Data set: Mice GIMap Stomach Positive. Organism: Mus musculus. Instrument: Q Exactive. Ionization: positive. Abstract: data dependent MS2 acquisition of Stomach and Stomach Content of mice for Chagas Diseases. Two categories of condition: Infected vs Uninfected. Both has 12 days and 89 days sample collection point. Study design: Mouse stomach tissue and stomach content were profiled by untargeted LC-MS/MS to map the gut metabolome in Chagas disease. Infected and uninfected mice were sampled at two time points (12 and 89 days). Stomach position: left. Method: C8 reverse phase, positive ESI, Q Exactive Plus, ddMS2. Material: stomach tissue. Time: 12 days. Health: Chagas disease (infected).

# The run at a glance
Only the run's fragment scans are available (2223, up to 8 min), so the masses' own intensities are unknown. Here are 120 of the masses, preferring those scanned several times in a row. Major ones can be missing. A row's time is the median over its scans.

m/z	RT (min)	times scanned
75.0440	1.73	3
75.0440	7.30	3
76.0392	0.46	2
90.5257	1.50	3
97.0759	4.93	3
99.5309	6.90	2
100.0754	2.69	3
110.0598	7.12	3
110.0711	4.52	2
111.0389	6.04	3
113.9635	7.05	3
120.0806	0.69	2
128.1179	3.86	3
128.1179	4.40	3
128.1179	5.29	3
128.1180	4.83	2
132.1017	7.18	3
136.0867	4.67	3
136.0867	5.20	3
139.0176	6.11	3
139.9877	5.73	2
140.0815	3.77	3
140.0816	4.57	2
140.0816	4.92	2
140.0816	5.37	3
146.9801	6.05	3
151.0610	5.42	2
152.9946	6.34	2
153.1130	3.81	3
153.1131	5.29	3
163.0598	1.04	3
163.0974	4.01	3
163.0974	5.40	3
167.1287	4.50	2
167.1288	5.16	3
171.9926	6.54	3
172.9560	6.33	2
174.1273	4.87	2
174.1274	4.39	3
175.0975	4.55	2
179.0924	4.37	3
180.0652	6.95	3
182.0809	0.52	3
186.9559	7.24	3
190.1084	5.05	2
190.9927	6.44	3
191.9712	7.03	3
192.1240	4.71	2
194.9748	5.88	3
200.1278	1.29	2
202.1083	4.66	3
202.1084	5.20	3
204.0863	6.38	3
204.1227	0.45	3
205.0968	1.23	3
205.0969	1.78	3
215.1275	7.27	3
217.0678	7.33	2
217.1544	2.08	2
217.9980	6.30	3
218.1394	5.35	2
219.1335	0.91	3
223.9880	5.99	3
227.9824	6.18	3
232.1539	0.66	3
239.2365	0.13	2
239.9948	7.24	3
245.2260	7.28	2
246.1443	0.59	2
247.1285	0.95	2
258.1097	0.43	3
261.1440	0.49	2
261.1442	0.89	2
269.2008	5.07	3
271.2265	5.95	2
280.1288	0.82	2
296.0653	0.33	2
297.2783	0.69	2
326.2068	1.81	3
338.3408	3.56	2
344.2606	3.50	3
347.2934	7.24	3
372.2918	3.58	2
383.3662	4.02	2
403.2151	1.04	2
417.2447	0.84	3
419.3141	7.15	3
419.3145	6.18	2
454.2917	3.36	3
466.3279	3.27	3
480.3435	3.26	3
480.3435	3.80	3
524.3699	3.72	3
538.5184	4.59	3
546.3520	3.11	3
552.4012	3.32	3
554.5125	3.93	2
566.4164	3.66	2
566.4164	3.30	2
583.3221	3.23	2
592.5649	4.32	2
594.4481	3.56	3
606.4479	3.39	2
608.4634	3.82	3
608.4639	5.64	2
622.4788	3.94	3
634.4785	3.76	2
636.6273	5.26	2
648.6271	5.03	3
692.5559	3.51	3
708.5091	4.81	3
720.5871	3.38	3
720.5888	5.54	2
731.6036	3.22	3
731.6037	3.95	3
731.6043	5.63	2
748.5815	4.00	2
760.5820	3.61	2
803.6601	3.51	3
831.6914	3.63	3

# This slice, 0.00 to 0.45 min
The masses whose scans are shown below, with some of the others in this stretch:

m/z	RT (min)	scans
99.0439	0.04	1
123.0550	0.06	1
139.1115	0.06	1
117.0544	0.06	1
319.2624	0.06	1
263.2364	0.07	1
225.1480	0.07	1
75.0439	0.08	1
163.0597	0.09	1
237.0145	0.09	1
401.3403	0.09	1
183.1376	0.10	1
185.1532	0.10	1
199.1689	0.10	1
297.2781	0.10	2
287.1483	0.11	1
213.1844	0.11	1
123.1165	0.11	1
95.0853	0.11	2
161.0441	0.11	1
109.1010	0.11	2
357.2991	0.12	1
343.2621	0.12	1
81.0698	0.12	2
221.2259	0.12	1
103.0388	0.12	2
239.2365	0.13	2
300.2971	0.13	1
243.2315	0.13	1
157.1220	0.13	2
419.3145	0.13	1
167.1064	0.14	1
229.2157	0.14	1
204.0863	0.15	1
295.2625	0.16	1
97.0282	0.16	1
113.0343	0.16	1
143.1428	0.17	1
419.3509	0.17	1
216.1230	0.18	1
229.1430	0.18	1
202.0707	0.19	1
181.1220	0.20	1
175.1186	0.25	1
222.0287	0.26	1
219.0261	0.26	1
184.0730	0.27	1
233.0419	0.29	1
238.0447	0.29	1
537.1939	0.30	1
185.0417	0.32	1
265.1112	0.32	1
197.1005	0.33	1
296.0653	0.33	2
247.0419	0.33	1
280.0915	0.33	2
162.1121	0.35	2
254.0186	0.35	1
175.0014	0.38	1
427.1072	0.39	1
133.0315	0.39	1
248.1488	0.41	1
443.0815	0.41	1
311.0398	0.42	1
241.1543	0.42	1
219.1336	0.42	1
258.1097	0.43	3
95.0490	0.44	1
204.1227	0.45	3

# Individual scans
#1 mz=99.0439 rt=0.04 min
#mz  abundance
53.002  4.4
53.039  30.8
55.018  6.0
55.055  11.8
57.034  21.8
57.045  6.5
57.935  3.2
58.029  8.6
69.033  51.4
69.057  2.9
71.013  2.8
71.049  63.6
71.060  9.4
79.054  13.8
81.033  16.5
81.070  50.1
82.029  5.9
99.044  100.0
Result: Ion C5H7O2+, likely [M+H]+ of C5H6O2; structure open.
Ranked candidates for C5H6O2 [M+H]+:
3,3-dimethylcyclopropane-1,2-dione, CC1(C)C(=O)C1=O (0.04)
1-(3-methyloxiren-2-yl)ethanone, CC(=O)C1=C(C)O1 (0.04)
CC1C=CC(=O)O1 (0.04)
none of these (0.88)
Annotated peaks:
53.002: C3HO+ (C2H6O lost)
53.039: C4H5+ (CH2O2 lost)
55.018: C3H3O+ (C2H4O lost)
55.055: C4H7+ (CO2 lost)
57.034: C3H5O+ (C2H2O lost)
69.033: C4H5O+ (CH2O lost)
71.013: C3H3O2+ (C2H4 lost)
71.049: C4H7O+ (CO lost)
81.033: C5H5O+ (H2O lost)
99.044: C5H7O2+ (precursor)

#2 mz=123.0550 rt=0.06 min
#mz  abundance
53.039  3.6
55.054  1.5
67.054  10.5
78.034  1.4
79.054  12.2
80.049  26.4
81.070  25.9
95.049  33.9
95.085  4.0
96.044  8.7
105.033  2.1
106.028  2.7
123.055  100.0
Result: The ion is C6H7N2O+.

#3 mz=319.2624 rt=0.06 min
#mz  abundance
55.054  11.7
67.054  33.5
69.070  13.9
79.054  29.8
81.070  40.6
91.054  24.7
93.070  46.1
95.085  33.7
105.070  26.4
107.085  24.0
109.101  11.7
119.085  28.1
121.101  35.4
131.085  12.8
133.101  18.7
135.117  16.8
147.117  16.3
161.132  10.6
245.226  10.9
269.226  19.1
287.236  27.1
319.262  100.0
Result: A weak lead: FA 20:3;O methyl ester, C21H36O3, [M+H-H2O]+.
Annotated peaks:
55.054: C4H7+
67.054: C5H7+
69.070: C5H9+
79.054: C6H7+
81.070: C6H9+
91.054: C7H7+
93.070: C7H9+
95.085: C7H11+
105.070: C8H9+
107.085: C8H11+
109.101: C8H13+
119.085: C9H11+
121.101: C9H13+ (C12H22O2 lost)
131.085: C10H11+ (C11H24O2 lost)
133.101: C10H13+ (C11H22O2 lost)
135.117: C10H15+ (C11H20O2 lost)
147.117: C11H15+ (C10H20O2 lost)
161.132: C12H17+ (C9H18O2 lost)
245.226: C18H29+ (C3H6O2 lost)
269.226: C20H29+
287.236: C20H31O+ (CH4O lost)
319.262: C21H35O2+ (precursor)

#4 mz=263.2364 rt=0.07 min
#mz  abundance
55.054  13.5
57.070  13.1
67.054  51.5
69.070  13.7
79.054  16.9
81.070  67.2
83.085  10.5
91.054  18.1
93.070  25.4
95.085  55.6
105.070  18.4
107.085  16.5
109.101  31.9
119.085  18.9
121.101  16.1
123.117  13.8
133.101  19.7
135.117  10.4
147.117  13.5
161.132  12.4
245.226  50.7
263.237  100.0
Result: The ion is C18H31O+.
Annotated peaks:
55.054: C4H7+
57.070: C4H9+
67.054: C5H7+ (C13H24O lost)
69.070: C5H9+ (C13H22O lost)
79.054: C6H7+ (C12H24O lost)
81.070: C6H9+ (C12H22O lost)
83.085: C6H11+ (C12H20O lost)
91.054: C7H7+ (C11H24O lost)
93.070: C7H9+ (C11H22O lost)
95.085: C7H11+ (C11H20O lost)
105.070: C8H9+ (C10H22O lost)
107.085: C8H11+ (C10H20O lost)
109.101: C8H13+ (C10H18O lost)
119.085: C9H11+ (C9H20O lost)
121.101: C9H13+ (C9H18O lost)
123.117: C9H15+ (C9H16O lost)
133.101: C10H13+ (C8H18O lost)
135.117: C10H15+ (C8H16O lost)
147.117: C11H15+ (C7H16O lost)
161.132: C12H17+ (C6H14O lost)
245.226: C18H29+ (H2O lost)
263.237: C18H31O+ (precursor)

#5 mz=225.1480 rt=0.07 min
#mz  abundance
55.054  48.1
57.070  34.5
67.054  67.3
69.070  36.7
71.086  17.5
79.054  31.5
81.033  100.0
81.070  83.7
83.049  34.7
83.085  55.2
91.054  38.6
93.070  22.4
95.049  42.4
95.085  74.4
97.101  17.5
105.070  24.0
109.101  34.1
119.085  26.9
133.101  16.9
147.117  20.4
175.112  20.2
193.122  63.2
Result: Mass differences fit CH4O to 193.122. Fragments with one fitting formula: 147.117 C11H15+, 133.101 C10H13+, 119.085 C9H11+, 109.101 C8H13+, 105.070 C8H9+, 97.101 C7H13+, 95.085 C7H11+, 95.049 C6H7O+, 93.070 C7H9+, 91.054 C7H7+, 83.085 C6H11+, 83.049 C5H7O+, 81.070 C6H9+, 81.033 C5H5O+, 79.054 C6H7+, 71.086 C5H11+, 69.070 C5H9+, 67.054 C5H7+, 57.070 C4H9+, 55.054 C4H7+. Possible markers: 91.054 (benzyl or tropylium).

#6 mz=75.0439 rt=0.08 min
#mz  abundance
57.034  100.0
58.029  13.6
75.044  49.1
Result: Ion C3H7O2+, likely [M+H]+ of C3H6O2; structure open.
Ranked candidates:
propionate, CCC(=O)O as [M+H]+ (0.11)
Reuterin, O=CCCO as [M+H]+ (0.11)
Hydroxyacetone, CC(=O)CO as [M+H]+ (0.11)
Glycerol, OCC(O)CO as [M+H-H2O]+ (0.05)
none of these (0.62)
Annotated peaks:
57.034: C3H5O+ (H2O lost)
75.044: C3H7O2+ (precursor)

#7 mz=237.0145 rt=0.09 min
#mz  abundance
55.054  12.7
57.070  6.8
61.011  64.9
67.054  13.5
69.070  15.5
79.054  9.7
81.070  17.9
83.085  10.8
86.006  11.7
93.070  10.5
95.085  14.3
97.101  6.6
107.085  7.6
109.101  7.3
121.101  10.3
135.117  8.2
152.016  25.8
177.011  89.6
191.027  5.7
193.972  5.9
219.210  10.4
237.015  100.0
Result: Tentatively 2-(4,5-dihydro-1,3-thiazol-2-yl)-1,3-benzothiazol-6-ol, Oc1ccc2nc(C3=NCCS3)sc2c1 (C10H8N2OS2, [M+H]+).
Ranked candidates for C10H8N2OS2 [M+H]+:
2-(4,5-dihydro-1,3-thiazol-2-yl)-1,3-benzothiazol-6-ol, Oc1ccc2nc(C3=NCCS3)sc2c1 (0.51)
2-(4,5-dihydro-1,3-thiazol-2-yl)-1,2-benzothiazol-3-one, O=c1c2ccccc2sn1C1=NCCS1 (0.04)
2-(4,5-dihydro-1,3-thiazol-2-yl)-1,3-benzothiazol-4-ol, Oc1cccc2sc(C3=NCCS3)nc12 (0.04)
none of these (0.41)
Annotated peaks:
61.011: C2H5S+ (C8H4N2OS lost)
79.054: C6H7+ (C4H2N2OS2 lost)
86.006: C3H4NS+ (C7H5NOS lost)
152.016: C7H6NOS+ (C3H3NS lost)
177.011: C8H5N2OS+ (C2H4S lost)
191.027: C9H7N2OS+ (CH2S lost)
237.015: C10H9N2OS2+ (precursor)

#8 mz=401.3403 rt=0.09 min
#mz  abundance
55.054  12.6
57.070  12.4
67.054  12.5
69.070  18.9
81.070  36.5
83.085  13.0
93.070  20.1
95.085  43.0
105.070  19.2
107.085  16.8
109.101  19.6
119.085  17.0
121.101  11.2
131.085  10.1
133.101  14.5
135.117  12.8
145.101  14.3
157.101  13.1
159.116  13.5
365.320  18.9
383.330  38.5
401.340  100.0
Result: [M+H]+ of C27H44O2; a weak lead is 7-Oxocholesterol, CC(C)CCCC(C)C1CCC2C3C(=O)C=C4CC(O)CCC4(C)C3CCC12C or something close to it.
Annotated peaks:
55.054: C4H7+
57.070: C4H9+
67.054: C5H7+
69.070: C5H9+
81.070: C6H9+
83.085: C6H11+
93.070: C7H9+
95.085: C7H11+
105.070: C8H9+
107.085: C8H11+
109.101: C8H13+
119.085: C9H11+
121.101: C9H13+
131.085: C10H11+
133.101: C10H13+
135.117: C10H15+
145.101: C11H13+
157.101: C12H13+
159.116: C12H15+
365.320: C27H41+ (2 H2O lost)
383.330: C27H43O+ (H2O lost)
401.340: C27H45O2+ (precursor)

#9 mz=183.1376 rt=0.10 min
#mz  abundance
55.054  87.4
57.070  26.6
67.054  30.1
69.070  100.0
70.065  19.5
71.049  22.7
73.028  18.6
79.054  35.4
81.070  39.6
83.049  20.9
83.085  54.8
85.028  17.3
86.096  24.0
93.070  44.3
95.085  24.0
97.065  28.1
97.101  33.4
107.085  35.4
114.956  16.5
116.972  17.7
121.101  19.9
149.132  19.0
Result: Fragments with one fitting formula: 149.132 C11H17+, 121.101 C9H13+, 107.085 C8H11+, 97.101 C7H13+, 97.065 C6H9O+, 95.085 C7H11+, 93.070 C7H9+, 85.028 C4H5O2+, 83.085 C6H11+, 83.049 C5H7O+, 81.070 C6H9+, 79.054 C6H7+, 73.028 C3H5O2+, 71.049 C4H7O+, 69.070 C5H9+, 67.054 C5H7+, 57.070 C4H9+, 55.054 C4H7+.

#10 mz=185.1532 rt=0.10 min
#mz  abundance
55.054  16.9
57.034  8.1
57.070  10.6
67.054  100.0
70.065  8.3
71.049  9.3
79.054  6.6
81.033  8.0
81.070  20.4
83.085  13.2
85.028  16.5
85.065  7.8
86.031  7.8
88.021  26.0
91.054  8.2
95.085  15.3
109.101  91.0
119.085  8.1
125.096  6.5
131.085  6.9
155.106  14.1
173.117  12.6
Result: Ion C11H21O2+, likely [M+H]+ of C11H20O2; structure open.
Annotated peaks:
55.054: C4H7+ (C7H14O2 lost)
57.034: C3H5O+ (C8H16O lost)
57.070: C4H9+ (C7H12O2 lost)
67.054: C5H7+ (C6H14O2 lost)
71.049: C4H7O+ (C7H14O lost)
79.054: C6H7+
81.033: C5H5O+
81.070: C6H9+ (C5H12O2 lost)
83.085: C6H11+ (C5H10O2 lost)
85.028: C4H5O2+ (C7H16 lost)
85.065: C5H9O+ (C6H12O lost)
91.054: C7H7+
95.085: C7H11+ (C4H10O2 lost)
109.101: C8H13+ (C3H8O2 lost)
119.085: C9H11+
125.096: C8H13O+ (C3H8O lost)
155.106: C9H15O2+ (C2H6 lost)

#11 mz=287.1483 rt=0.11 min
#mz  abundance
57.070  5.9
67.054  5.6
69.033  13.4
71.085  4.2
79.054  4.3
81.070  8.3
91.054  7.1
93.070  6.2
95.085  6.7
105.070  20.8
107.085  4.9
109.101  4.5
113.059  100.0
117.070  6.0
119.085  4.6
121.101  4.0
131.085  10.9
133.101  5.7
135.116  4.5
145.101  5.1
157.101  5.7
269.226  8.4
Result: [M+H]+ of C14H22O6; a weak lead is C=C(C)C(=O)OCCOCCOCCOC(=O)C(=C)C or something close to it.
Ranked candidates for C14H22O6 [M+H]+:
C=C(C)C(=O)OCCOCCOCCOC(=O)C(=C)C (0.43)
none of these (0.57)
Annotated peaks:
57.070: C4H9+
67.054: C5H7+
69.033: C4H5O+
71.085: C5H11+
79.054: C6H7+
81.070: C6H9+
91.054: C7H7+ (C7H16O6 lost)
93.070: C7H9+ (C7H14O6 lost)
95.085: C7H11+ (C7H12O6 lost)
105.070: C8H9+ (C6H14O6 lost)
107.085: C8H11+ (C6H12O6 lost)
109.101: C8H13+ (C6H10O6 lost)
113.059: C6H9O2+ (C8H14O4 lost)
117.070: C9H9+
119.085: C9H11+ (C5H12O6 lost)
121.101: C9H13+ (C5H10O6 lost)
131.085: C10H11+
133.101: C10H13+ (C4H10O6 lost)
135.116: C10H15+ (C4H8O6 lost)
145.101: C11H13+
157.101: C12H13+

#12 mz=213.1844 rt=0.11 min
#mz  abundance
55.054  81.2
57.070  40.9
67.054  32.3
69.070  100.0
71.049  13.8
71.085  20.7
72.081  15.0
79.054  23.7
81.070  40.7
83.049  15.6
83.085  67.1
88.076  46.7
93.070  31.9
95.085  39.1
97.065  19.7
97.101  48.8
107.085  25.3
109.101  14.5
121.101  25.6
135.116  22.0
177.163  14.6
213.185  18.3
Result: Mass differences fit 2 H2O to 177.163. Fragments with one fitting formula: 109.101 C8H13+, 97.101 C7H13+, 97.065 C6H9O+, 95.085 C7H11+, 83.085 C6H11+, 83.049 C5H7O+, 81.070 C6H9+, 71.085 C5H11+, 71.049 C4H7O+, 69.070 C5H9+, 67.054 C5H7+, 57.070 C4H9+, 55.054 C4H7+.

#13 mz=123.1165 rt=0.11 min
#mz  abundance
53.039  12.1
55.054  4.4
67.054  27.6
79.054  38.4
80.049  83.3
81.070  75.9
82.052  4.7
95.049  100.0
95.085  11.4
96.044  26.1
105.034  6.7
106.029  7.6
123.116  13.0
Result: The ion is C9H15+.

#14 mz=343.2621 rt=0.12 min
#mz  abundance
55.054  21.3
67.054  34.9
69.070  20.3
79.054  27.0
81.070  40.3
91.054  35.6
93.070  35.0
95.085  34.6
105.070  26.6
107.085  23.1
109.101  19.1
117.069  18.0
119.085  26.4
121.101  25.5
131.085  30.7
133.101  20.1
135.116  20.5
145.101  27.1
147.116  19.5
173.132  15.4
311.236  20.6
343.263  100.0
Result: Mass differences fit CH4O to 311.236. Fragments with one fitting formula: 173.132 C13H17+, 147.116 C11H15+, 145.101 C11H13+, 135.116 C10H15+, 133.101 C10H13+, 131.085 C10H11+, 121.101 C9H13+, 119.085 C9H11+, 109.101 C8H13+, 107.085 C8H11+, 105.070 C8H9+, 95.085 C7H11+, 93.070 C7H9+, 91.054 C7H7+, 81.070 C6H9+, 79.054 C6H7+, 69.070 C5H9+, 67.054 C5H7+, 55.054 C4H7+. Possible markers: 91.054 (benzyl or tropylium).

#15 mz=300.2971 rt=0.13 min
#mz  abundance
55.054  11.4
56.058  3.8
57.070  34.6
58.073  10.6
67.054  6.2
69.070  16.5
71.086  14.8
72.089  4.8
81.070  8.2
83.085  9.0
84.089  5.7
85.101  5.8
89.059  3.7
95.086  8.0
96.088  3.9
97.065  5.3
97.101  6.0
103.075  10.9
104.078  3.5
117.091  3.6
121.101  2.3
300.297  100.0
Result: Ion C19H39O2+, likely [M+H]+ of C19H38O2; structure open. The selected precursor is its M+1 isotope peak.

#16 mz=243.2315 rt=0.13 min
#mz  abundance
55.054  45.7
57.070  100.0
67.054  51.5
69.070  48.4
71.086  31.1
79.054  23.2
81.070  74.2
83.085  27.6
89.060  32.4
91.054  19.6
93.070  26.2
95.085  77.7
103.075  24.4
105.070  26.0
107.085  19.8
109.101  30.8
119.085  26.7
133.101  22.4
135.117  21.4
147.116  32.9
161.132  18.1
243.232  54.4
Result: Fragments with one fitting formula: 103.075 C5H11O2+, 89.060 C4H9O2+, 83.085 C6H11+, 71.086 C5H11+, 69.070 C5H9+, 57.070 C4H9+, 55.054 C4H7+. Possible markers: 89.060 (polyethylene glycol unit).

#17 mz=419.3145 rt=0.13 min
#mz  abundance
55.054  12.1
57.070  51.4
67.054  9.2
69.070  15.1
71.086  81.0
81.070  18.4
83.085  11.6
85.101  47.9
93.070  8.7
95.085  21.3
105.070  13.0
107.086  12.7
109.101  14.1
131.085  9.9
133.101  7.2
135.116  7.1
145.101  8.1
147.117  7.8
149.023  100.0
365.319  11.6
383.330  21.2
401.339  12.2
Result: [M+H]+ of C26H42O4; a weak lead is Diisononyl phthalate, CC(C)CCCCCCOC(=O)c1ccccc1C(=O)OCCCCCCC(C)C or something close to it.
Annotated peaks:
55.054: C4H7+
57.070: C4H9+
67.054: C5H7+
69.070: C5H9+
71.086: C5H11+
81.070: C6H9+
83.085: C6H11+
85.101: C6H13+
93.070: C7H9+
95.085: C7H11+
105.070: C8H9+
107.086: C8H11+
109.101: C8H13+
131.085: C10H11+
133.101: C10H13+
135.116: C10H15+
145.101: C11H13+
147.117: C11H15+
149.023: C8H5O3+

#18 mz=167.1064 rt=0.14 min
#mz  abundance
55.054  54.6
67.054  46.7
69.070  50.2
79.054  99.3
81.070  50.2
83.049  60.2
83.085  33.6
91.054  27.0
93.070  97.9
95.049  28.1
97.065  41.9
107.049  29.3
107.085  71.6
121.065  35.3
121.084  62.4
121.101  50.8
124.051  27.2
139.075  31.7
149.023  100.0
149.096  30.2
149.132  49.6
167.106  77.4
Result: Mass differences fit C2H4 to 139.075, CH2O2 to 121.101, C2H6O to 121.065, C2H4O2 to 107.085. Fragments with one fitting formula: 149.096 C10H13O+, 139.075 C8H11O2+, 124.051 C5H6N3O+, 121.101 C9H13+, 121.065 C8H9O+, 107.085 C8H11+, 107.049 C7H7O+, 97.065 C6H9O+, 95.049 C6H7O+, 93.070 C7H9+, 91.054 C7H7+, 83.085 C6H11+, 83.049 C5H7O+, 81.070 C6H9+, 79.054 C6H7+, 69.070 C5H9+, 67.054 C5H7+, 55.054 C4H7+. Possible markers: 91.054 (benzyl or tropylium).

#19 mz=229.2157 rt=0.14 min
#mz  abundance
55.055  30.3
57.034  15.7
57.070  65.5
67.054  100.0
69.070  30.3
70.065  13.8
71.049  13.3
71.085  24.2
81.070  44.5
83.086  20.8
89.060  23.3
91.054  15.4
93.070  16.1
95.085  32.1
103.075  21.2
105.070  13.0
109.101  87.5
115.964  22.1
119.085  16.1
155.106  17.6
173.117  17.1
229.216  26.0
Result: Fragments with one fitting formula: 103.075 C5H11O2+, 89.060 C4H9O2+, 83.086 C6H11+, 71.085 C5H11+, 71.049 C4H7O+, 69.070 C5H9+, 57.070 C4H9+, 57.034 C3H5O+, 55.055 C4H7+. Possible markers: 89.060 (polyethylene glycol unit).

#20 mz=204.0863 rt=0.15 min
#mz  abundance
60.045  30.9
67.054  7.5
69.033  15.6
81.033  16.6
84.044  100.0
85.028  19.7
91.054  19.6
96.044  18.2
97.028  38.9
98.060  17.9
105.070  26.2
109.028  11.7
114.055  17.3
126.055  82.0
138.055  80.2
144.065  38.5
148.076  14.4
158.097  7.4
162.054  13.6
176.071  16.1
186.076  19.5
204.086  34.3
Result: [M+H-H2O]+ of C8H15NO6; a weak lead is N-acetylglucosamine, CC(=O)NC1C(O)OC(CO)C(O)C1O or something close to it.
Annotated peaks:
60.045: C2H6NO+ (C6H8O4 lost)
67.054: C5H7+ (C3H7NO5 lost)
69.033: C4H5O+ (C4H9NO4 lost)
81.033: C5H5O+ (C3H9NO4 lost)
84.044: C4H6NO+ (C4H8O4 lost)
85.028: C4H5O2+ (C4H9NO3 lost)
91.054: C7H7+
96.044: C5H6NO+ (C3H8O4 lost)
97.028: C5H5O2+ (C3H9NO3 lost)
98.060: C5H8NO+ (C3H6O4 lost)
109.028: C6H5O2+
114.055: C5H8NO2+ (C3H6O3 lost)
126.055: C6H8NO2+ (C2H6O3 lost)
138.055: C7H8NO2+
144.065: C6H10NO3+ (C2H4O2 lost)
186.076: C8H12NO4+ (H2O lost)
204.086: C8H14NO5+ (precursor)

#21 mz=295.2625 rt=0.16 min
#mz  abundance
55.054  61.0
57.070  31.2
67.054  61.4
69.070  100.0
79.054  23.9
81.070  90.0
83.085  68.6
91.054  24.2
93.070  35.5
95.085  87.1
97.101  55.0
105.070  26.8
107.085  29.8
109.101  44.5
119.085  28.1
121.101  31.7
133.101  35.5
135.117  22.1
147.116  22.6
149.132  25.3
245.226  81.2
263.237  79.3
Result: A weak lead: FA 18:1;O methyl ester, C19H36O3, [M+H-H2O]+.
Annotated peaks:
55.054: C4H7+
57.070: C4H9+
67.054: C5H7+
69.070: C5H9+
79.054: C6H7+
81.070: C6H9+
83.085: C6H11+
91.054: C7H7+
93.070: C7H9+
95.085: C7H11+
97.101: C7H13+ (C12H22O2 lost)
105.070: C8H9+
107.085: C8H11+ (C11H24O2 lost)
109.101: C8H13+ (C11H22O2 lost)
119.085: C9H11+
121.101: C9H13+ (C10H22O2 lost)
133.101: C10H13+
135.117: C10H15+ (C9H20O2 lost)
147.116: C11H15+
149.132: C11H17+ (C8H18O2 lost)
245.226: C18H29+
263.237: C18H31O+ (CH4O lost)

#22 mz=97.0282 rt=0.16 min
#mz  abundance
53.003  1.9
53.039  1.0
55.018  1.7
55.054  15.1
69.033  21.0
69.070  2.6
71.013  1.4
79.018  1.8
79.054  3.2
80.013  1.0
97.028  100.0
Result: Ion C5H5O2+, likely [M+H]+ of C5H4O2; structure open.
Ranked candidates for C5H4O2 [M+H]+:
4-Pyrone, O=c1ccocc1 (0.15)
4-Cyclopentene-1,3-dione, O=C1C=CC(=O)C1 (0.04)
2-Pyrone, O=c1cccco1 (0.04)
C#CC(=O)C=CO (in silico) (0.03)
none of these (0.74)
Annotated peaks:
53.003: C3HO+ (C2H4O lost)
53.039: C4H5+ (CO2 lost)
55.018: C3H3O+ (C2H2O lost)
69.033: C4H5O+ (CO lost)
71.013: C3H3O2+ (C2H2 lost)
79.018: C5H3O+ (H2O lost)
97.028: C5H5O2+ (precursor)

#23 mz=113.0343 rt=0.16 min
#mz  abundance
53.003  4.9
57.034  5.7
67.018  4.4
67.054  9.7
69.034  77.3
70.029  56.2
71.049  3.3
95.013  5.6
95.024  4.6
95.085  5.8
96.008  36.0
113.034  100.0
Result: Tentatively Uracil, O=c1cc[nH]c(=O)[nH]1 (C4H4N2O2, [M+H]+).
Ranked candidates for C4H4N2O2 [M+H]+:
Uracil, O=c1cc[nH]c(=O)[nH]1 (0.69)
none of these (0.31)
Annotated peaks:
53.003: C3HO+ (CH4N2O lost)
57.034: C3H5O+ (CN2O lost)
70.029: C3H4NO+ (HNCO lost)
95.024: C4H3N2O+ (H2O lost)
96.008: C4H2NO2+ (NH3 lost)
113.034: C4H5N2O2+ (precursor)

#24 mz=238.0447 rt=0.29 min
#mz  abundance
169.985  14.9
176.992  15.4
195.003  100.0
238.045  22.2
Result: Tentatively glycerol-3-phosphoethanolamine, NCCOP(=O)(O)OCC(O)CO (C5H14NO6P, [M+Na]+).
Ranked candidates for C5H14NO6P [M+Na]+:
glycerol-3-phosphoethanolamine, NCCOP(=O)(O)OCC(O)CO (0.61)
none of these (0.39)
Annotated peaks:
176.992: C3H7NaO5P+ (C2H7NO lost)
195.003: C3H9NaO6P+ (C2H5N lost)
238.045: C5H14NNaO6P+ (precursor)

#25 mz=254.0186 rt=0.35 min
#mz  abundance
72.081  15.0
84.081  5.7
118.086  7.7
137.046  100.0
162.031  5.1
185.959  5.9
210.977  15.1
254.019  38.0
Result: Appears at about the same time as scan 24, and the two masses fit one molecule, C5H14NO6P, as [M+Na]+ there and [M+K]+ here. Without that clue: Fragments with one fitting formula: 137.046 C5H5N4O+.

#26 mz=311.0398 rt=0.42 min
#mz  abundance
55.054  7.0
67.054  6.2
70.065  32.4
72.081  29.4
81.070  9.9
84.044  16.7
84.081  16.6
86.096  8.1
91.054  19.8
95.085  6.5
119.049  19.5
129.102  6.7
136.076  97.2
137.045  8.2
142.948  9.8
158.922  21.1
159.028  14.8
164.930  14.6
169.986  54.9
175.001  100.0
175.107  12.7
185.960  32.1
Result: Fragments with one fitting formula: 137.045 C5H5N4O+, 95.085 C7H11+, 91.054 C7H7+, 86.096 C5H12N+, 84.081 C5H10N+, 84.044 C4H6NO+, 81.070 C6H9+, 72.081 C4H10N+, 70.065 C4H8N+, 67.054 C5H7+, 55.054 C4H7+. Possible markers: 91.054 (benzyl or tropylium), 84.081 (lysine or pipecolate immonium), 84.044 (glutamate or glutamine fragment).

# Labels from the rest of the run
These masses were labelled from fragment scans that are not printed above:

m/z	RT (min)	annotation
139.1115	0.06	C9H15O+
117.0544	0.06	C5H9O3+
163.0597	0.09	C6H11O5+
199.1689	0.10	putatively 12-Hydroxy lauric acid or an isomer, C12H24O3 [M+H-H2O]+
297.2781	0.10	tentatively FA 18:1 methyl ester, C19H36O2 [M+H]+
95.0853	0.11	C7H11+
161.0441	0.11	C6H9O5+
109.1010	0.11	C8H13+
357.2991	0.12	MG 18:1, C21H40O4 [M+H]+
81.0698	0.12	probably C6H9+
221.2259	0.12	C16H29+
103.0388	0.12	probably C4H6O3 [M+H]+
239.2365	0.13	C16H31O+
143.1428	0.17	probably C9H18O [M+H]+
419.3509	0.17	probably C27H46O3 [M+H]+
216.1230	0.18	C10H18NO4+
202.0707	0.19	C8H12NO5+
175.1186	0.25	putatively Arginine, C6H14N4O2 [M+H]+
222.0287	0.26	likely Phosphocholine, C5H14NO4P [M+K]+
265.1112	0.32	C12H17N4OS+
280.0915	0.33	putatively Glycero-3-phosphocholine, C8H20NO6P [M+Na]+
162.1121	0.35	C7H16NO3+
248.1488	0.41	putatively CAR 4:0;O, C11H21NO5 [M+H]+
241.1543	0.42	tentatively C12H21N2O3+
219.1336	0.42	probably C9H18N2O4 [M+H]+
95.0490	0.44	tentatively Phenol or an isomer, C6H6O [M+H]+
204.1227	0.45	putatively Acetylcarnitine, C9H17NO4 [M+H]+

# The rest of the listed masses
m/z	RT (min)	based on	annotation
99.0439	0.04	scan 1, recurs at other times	probably C5H6O2 [M+H]+ (perhaps background, or a peak's tail)
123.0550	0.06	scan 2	probably C6H7N2O+
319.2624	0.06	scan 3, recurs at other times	tentatively FA 20:3;O methyl ester, C21H36O3 [M+H-H2O]+ (perhaps background, or a peak's tail)
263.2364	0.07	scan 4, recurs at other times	C18H31O+ (perhaps background, or a peak's tail)
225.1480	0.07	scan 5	unassigned
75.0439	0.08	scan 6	probably C3H6O2 [M+H]+
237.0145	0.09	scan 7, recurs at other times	tentatively 2-(4,5-dihydro-1,3-thiazol-2-yl)-1,3-benzothiazol-6-ol, C10H8N2OS2 [M+H]+ (perhaps background, or a peak's tail)
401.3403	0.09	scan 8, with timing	tentatively 7-Oxocholesterol or an isomer, C27H44O2 [M+H]+, though it may just be [M+H-H2O]+ of the molecule that gives 419.3509 (C27H46O3)
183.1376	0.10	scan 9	unassigned
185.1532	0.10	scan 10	probably C11H20O2 [M+H]+
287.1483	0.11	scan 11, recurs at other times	tentatively C=C(C)C(=O)OCCOCCOCCOC(=O)C(=C)C or an isomer, C14H22O6 [M+H]+, usually a lab contaminant (perhaps background, or a peak's tail)
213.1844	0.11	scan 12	unassigned
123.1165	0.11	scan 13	probably C9H15+
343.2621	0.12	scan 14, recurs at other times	unassigned (perhaps background, or a peak's tail)
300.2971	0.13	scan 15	perhaps an isotope peak of C19H39O2+
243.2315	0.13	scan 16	unassigned
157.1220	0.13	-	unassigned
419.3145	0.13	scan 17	tentatively Diisononyl phthalate or an isomer, C26H42O4 [M+H]+, usually a lab contaminant
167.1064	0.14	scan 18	unassigned
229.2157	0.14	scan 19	unassigned
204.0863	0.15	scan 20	tentatively N-acetylglucosamine or an isomer, C8H15NO6 [M+H-H2O]+
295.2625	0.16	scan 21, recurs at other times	tentatively FA 18:1;O methyl ester, C19H36O3 [M+H-H2O]+ (perhaps background, or a peak's tail)
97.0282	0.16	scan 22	probably C5H4O2 [M+H]+
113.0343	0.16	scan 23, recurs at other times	tentatively Uracil, C4H4N2O2 [M+H]+ (perhaps background, or a peak's tail)
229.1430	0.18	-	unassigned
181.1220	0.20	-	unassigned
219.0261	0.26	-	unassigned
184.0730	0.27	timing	probably [M+H]+ of the molecule that gives 222.0287 (likely Phosphocholine)
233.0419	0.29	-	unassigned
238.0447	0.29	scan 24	tentatively glycerol-3-phosphoethanolamine, C5H14NO6P [M+Na]+
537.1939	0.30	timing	probably [2M+Na]+ of the molecule that gives 280.0915 (putatively Glycero-3-phosphocholine)
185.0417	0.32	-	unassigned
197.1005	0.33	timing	probably [M+Na]+ of the molecule that gives 175.1186 (putatively Arginine)
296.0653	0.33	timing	probably [M+K]+ of the molecule that gives 280.0915 (putatively Glycero-3-phosphocholine)
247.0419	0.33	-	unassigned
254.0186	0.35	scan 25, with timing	probably [M+K]+ of the molecule that gives 238.0447 (tentatively glycerol-3-phosphoethanolamine)
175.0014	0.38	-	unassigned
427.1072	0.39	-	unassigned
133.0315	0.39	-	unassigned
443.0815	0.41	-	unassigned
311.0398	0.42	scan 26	unassigned
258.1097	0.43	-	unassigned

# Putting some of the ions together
- At 0.25 min, 2 masses probably come from one molecule, putatively Arginine (C6H14N4O2): 175.1186 [M+H]+ and 197.1005 [M+Na]+.
- At 0.26 min, 2 masses probably come from one molecule, likely Phosphocholine (C5H14NO4P): 222.0287 [M+K]+ and 184.0730 [M+H]+.
- At 0.29 min, 2 masses probably come from one molecule, tentatively glycerol-3-phosphoethanolamine (C5H14NO6P): 238.0447 [M+Na]+ and 254.0186 [M+K]+.
- At 0.33 min, 3 masses probably come from one molecule, putatively Glycero-3-phosphocholine (C8H20NO6P): 280.0915 [M+Na]+, 296.0653 [M+K]+ and 537.1939 [2M+Na]+.